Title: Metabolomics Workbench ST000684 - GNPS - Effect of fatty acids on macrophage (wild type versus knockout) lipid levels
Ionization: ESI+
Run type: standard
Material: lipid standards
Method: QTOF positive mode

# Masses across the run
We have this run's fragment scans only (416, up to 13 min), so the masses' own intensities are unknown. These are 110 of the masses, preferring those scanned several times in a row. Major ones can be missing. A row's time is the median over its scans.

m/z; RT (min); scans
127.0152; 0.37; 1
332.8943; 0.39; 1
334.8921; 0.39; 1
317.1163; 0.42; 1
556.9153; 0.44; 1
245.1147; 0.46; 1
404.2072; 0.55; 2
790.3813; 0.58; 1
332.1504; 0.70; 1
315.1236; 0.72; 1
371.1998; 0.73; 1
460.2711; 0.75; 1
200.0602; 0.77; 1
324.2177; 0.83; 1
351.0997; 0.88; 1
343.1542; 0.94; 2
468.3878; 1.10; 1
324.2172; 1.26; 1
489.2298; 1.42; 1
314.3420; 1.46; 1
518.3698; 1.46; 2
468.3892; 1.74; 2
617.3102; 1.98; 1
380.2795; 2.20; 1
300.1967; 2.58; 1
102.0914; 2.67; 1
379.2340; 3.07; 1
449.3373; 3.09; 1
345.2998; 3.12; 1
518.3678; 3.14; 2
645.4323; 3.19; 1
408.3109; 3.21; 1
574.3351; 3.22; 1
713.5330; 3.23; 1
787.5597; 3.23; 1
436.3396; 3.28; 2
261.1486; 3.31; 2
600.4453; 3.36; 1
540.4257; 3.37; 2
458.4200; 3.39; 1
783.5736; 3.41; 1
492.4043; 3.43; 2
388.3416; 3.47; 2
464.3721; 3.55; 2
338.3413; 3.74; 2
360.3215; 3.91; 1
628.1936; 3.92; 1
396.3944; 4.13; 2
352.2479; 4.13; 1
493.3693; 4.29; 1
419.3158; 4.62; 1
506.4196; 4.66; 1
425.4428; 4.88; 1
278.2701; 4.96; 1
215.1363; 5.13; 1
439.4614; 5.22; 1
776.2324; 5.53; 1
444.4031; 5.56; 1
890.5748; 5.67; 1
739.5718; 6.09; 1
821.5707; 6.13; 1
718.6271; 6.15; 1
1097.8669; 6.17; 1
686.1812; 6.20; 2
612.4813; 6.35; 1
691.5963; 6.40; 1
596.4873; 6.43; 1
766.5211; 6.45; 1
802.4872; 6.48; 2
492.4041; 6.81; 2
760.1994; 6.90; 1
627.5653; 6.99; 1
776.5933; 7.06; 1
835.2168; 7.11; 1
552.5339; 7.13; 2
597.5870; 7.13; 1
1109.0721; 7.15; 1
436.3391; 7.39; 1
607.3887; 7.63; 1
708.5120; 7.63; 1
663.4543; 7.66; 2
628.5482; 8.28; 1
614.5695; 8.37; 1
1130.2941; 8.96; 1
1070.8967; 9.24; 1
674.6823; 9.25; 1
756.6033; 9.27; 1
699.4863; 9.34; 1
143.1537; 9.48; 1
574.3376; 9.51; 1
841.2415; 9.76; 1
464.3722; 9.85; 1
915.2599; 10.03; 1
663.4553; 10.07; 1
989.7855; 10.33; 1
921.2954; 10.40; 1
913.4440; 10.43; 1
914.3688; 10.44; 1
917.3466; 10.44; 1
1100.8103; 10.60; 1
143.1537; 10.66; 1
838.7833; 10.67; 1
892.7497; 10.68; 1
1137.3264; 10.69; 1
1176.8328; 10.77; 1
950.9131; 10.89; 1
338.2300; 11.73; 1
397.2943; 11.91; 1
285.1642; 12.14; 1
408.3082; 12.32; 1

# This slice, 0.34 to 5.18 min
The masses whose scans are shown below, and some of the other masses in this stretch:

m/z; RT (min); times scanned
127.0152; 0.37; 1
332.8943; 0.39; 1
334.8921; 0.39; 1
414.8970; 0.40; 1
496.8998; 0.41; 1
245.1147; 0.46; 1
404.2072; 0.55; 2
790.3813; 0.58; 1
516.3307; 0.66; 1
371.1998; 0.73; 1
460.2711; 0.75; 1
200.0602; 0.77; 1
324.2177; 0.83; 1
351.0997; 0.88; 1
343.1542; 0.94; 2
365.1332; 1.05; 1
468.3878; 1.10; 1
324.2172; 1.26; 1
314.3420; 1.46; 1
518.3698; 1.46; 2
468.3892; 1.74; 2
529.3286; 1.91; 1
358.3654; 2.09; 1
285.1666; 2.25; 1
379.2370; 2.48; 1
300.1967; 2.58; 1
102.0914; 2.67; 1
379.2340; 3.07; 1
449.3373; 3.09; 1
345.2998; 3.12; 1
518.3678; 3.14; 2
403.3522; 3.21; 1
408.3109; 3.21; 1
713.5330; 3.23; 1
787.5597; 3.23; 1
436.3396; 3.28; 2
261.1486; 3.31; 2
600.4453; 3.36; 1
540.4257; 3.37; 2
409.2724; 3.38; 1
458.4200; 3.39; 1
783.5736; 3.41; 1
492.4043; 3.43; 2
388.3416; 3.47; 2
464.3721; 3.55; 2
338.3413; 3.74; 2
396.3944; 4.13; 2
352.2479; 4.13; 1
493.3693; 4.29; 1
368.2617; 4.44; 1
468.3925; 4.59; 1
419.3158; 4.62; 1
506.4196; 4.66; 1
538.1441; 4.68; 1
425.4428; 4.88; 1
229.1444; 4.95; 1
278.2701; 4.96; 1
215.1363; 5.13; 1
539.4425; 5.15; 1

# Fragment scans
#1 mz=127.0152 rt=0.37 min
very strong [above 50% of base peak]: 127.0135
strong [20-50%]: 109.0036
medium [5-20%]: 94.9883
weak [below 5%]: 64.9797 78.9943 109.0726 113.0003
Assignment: Losses from the precursor: H2O to 109.0036, CH4O to 94.9883.

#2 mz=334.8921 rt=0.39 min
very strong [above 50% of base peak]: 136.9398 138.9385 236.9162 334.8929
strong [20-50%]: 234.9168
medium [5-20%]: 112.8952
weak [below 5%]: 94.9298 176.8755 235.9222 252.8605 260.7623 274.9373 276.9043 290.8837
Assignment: Likely inorganic or metal-containing ion. Estimated probability 0.80.

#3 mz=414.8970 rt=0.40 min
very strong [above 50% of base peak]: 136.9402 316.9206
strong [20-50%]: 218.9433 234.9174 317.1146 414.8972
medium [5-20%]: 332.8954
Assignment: Likely inorganic or metal-containing ion. Estimated probability 0.80.

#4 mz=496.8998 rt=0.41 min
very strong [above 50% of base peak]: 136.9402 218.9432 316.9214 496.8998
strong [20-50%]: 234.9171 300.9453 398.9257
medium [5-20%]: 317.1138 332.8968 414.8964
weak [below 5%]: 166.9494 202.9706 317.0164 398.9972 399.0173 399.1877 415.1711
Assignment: Likely inorganic or metal-containing ion. Estimated probability 0.80.

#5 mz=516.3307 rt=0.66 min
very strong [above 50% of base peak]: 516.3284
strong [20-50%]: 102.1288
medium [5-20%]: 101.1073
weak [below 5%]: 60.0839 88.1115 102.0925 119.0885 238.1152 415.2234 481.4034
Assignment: Small ions: 102.1288 C6H16N+, 101.1073 C5H13N2+.

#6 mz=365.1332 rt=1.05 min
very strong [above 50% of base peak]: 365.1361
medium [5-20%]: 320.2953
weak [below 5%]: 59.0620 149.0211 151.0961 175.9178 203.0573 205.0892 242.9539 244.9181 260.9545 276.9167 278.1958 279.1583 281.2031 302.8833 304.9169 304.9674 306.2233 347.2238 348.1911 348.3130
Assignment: Unassigned.

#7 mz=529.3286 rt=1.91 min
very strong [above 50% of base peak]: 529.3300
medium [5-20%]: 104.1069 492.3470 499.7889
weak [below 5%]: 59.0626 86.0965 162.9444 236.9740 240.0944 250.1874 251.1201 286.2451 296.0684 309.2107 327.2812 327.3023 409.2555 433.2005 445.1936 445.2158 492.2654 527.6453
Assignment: Small ions: 104.1069 C5H14NO+, 86.0965 C5H12N+.

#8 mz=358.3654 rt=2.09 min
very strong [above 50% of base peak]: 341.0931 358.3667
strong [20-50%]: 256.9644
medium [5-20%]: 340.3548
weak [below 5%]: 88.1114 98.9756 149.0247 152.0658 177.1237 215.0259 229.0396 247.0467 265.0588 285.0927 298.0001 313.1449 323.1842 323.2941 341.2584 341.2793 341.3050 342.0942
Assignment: Tentative composition C22H48NO2+.

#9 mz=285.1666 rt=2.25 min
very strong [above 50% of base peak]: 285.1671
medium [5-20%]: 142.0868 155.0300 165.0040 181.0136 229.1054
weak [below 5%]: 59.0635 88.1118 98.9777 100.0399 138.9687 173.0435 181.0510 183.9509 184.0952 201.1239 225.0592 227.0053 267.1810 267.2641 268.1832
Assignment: Not annotated.

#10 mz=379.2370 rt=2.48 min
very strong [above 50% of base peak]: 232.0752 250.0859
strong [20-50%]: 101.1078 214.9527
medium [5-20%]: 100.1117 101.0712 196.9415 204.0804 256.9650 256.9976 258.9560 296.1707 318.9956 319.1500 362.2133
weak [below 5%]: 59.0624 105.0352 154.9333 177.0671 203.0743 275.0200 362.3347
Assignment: Small ions: 101.1078 C5H13N2+, 101.0712 C4H9N2O+, 100.1117 C6H14N+.

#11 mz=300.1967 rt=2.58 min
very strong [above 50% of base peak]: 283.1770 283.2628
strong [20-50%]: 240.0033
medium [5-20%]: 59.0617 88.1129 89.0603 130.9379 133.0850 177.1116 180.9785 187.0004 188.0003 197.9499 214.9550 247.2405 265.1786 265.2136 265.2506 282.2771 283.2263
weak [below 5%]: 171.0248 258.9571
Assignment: Small ions: 89.0603 C4H9O2+, 88.1129 C5H14N+.

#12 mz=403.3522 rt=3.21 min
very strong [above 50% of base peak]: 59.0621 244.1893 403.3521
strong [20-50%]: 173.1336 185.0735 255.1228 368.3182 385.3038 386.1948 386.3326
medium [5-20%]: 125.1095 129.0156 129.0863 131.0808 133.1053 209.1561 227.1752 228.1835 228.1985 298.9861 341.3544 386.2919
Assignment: Ion formula C22H47N2O4+; adduct and structure open. This ion alone may not settle the call.

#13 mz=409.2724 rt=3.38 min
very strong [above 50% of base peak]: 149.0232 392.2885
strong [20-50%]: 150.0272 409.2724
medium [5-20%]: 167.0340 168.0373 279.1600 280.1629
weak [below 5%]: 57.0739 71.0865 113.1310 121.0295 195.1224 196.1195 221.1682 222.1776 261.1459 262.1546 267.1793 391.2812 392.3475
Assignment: Ion formula C22H42KO4+; adduct and structure open. This ion alone may not settle the call.

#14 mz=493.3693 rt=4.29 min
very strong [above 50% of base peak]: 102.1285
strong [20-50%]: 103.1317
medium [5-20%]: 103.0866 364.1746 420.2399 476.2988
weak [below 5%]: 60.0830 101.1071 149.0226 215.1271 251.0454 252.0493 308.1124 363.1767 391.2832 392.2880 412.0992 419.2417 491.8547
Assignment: Small ions: 103.0866 C4H11N2O+, 102.1285 C6H16N+.

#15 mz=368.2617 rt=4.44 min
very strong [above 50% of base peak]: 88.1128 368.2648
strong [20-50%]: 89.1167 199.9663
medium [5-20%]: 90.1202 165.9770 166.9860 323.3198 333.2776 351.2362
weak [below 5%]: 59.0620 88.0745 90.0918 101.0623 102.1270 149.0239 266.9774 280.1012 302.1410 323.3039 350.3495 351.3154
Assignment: Losses from the precursor: NH3 to 351.2362. Small ions: 88.1128 C5H14N+.

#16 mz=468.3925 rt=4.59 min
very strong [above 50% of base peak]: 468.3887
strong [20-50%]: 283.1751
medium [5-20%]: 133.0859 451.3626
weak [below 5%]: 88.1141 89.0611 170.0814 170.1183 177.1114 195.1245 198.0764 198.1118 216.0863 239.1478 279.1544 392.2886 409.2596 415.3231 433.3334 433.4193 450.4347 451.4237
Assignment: [M+NH4]+ of C24H50O7; a weak lead is Hexaethylene glycol monododecyl ether, CCCCCCCCCCCCOCCOCCOCCOCCOCCOCCO or something close to it. Estimated probability 0.51.
Chance of each structure for C24H50O7 [M+NH4]+: Hexaethylene glycol monododecyl ether, CCCCCCCCCCCCOCCOCCOCCOCCOCCOCCO, p=0.27; CCCCCCCCCCC(C)OCCOCCOCCOCCOCCOCCO (in silico), p=0.04; CCCCCCCC(CCCC)OCCOCCOCCOCCOCCOCCO, p=0.03; something else, p=0.66
Peak assignments: 170.0814: C8H12NO3+; 283.1751: C12H27O7+; 451.3626: C24H51O7+; 468.3887: C24H54NO7+ precursor

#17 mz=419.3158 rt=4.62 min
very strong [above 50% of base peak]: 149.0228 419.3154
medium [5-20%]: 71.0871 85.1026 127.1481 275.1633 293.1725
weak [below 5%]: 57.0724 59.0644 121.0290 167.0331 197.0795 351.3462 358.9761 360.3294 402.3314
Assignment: Likely Diisononyl phthalate, CC(C)CCCCCCOC(=O)c1ccccc1C(=O)OCCCCCCC(C)C or a close isomer (C26H42O4, [M+H]+). Estimated probability 0.76.
Peak assignments: 127.1481: C9H19+; 149.0228: C8H5O3+; 167.0331: C8H7O4+; 275.1633: C17H23O3+; 293.1725: C17H25O4+; 419.3154: C26H43O4+ precursor

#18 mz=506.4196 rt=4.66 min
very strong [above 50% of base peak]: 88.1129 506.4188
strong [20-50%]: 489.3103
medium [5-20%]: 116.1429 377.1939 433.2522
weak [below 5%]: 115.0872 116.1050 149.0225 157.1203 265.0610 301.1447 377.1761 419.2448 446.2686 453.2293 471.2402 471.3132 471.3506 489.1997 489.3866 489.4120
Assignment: Small ions: 116.1429 C7H18N+, 88.1129 C5H14N+.

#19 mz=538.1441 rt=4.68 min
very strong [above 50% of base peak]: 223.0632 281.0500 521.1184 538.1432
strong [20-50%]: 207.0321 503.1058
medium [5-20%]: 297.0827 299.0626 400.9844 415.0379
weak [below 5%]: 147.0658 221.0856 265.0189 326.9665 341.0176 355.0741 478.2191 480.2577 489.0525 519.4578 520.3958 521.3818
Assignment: Losses from the precursor: NH3 to 521.1184, H2O + NH3 to 503.1058.

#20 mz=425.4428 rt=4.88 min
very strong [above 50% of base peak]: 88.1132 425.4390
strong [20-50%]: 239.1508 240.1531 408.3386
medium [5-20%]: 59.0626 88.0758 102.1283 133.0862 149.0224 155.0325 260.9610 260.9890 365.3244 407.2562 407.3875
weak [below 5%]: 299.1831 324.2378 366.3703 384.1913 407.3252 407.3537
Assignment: Small ions: 102.1283 C6H16N+, 88.0758 C4H10NO+.

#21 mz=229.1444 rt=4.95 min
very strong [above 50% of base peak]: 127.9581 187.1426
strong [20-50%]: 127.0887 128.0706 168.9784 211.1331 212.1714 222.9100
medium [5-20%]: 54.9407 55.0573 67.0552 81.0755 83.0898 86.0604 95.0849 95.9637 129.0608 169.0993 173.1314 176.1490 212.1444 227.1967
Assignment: Losses from the precursor: H2O to 211.1331. Small ions: 95.0849 C7H11+, 67.0552 C5H7+.

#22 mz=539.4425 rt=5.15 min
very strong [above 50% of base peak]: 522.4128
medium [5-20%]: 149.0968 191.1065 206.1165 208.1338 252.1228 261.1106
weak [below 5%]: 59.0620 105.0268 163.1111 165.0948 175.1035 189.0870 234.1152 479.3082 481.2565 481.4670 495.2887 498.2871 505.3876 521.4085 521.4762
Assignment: Losses from the precursor: NH3 to 522.4128. Candidate ion formulas, none certain: C31H59N2O5+ 0.82. If right, neutral C31H55NO5, [M+NH4]+. Assuming C31H59N2O5+: fragment formulas: 522.4128 C31H56NO5+, 261.1106 C15H17O4+, 252.1228 C13H18NO4+, 208.1338 C12H18NO2+, 206.1165 C12H16NO2+, 191.1065 C12H15O2+, 163.1111 C11H15O+, 149.0968 C10H13O+.

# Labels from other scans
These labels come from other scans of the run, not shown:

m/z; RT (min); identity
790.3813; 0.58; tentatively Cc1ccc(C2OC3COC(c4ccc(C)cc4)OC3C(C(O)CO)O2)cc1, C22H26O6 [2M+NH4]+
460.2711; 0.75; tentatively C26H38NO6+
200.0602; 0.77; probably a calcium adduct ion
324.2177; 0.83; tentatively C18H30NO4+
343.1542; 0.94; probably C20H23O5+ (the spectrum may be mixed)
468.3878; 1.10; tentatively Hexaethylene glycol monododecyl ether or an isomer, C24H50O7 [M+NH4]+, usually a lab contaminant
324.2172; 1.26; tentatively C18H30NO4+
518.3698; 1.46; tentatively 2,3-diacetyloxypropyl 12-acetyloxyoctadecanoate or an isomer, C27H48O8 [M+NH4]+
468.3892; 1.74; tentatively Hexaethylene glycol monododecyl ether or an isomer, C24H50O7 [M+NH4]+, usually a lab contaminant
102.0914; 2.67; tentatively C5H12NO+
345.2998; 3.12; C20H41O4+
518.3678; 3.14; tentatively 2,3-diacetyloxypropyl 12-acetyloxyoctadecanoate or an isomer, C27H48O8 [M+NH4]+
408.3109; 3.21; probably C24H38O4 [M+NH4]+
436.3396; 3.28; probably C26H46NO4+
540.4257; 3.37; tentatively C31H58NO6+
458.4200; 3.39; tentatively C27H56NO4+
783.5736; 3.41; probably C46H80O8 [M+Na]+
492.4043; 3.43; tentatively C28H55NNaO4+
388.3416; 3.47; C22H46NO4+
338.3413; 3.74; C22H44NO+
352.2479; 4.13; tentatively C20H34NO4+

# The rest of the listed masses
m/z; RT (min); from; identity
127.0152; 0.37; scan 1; unlabelled
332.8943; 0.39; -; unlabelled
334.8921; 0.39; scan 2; probably an inorganic or metal-containing ion
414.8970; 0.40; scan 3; probably an inorganic or metal-containing ion
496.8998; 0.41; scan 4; probably an inorganic or metal-containing ion
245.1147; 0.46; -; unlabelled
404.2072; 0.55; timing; probably [M+NH4]+ of the molecule that gives 790.3813 (C22H26O6)
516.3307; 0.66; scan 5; unlabelled
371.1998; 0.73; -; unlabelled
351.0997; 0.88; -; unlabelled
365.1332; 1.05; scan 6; unlabelled
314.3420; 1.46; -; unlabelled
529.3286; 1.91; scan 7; unlabelled
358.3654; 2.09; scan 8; tentatively C22H48NO2+
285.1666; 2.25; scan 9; unlabelled
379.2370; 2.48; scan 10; unlabelled
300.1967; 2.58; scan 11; unlabelled
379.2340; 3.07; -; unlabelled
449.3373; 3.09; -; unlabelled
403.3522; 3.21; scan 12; probably C22H47N2O4+
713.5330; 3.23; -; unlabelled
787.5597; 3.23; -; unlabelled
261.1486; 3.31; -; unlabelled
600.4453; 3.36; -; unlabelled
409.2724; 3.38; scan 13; probably C22H42KO4+
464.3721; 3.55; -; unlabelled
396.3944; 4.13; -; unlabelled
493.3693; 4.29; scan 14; unlabelled
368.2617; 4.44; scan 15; unlabelled
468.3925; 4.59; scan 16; tentatively Hexaethylene glycol monododecyl ether or an isomer, C24H50O7 [M+NH4]+, usually a lab contaminant
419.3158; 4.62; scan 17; likely Diisononyl phthalate or an isomer, C26H42O4 [M+H]+, usually a lab contaminant
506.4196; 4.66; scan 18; unlabelled
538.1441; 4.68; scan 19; unlabelled
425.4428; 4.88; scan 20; unlabelled
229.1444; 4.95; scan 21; unlabelled
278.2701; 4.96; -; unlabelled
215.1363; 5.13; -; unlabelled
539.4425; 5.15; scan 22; unlabelled

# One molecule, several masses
- At 0.58 min, 2 masses probably come from one molecule, tentatively Cc1ccc(C2OC3COC(c4ccc(C)cc4)OC3C(C(O)CO)O2)cc1 (C22H26O6): 790.3813 [2M+NH4]+ and 404.2072 [M+NH4]+.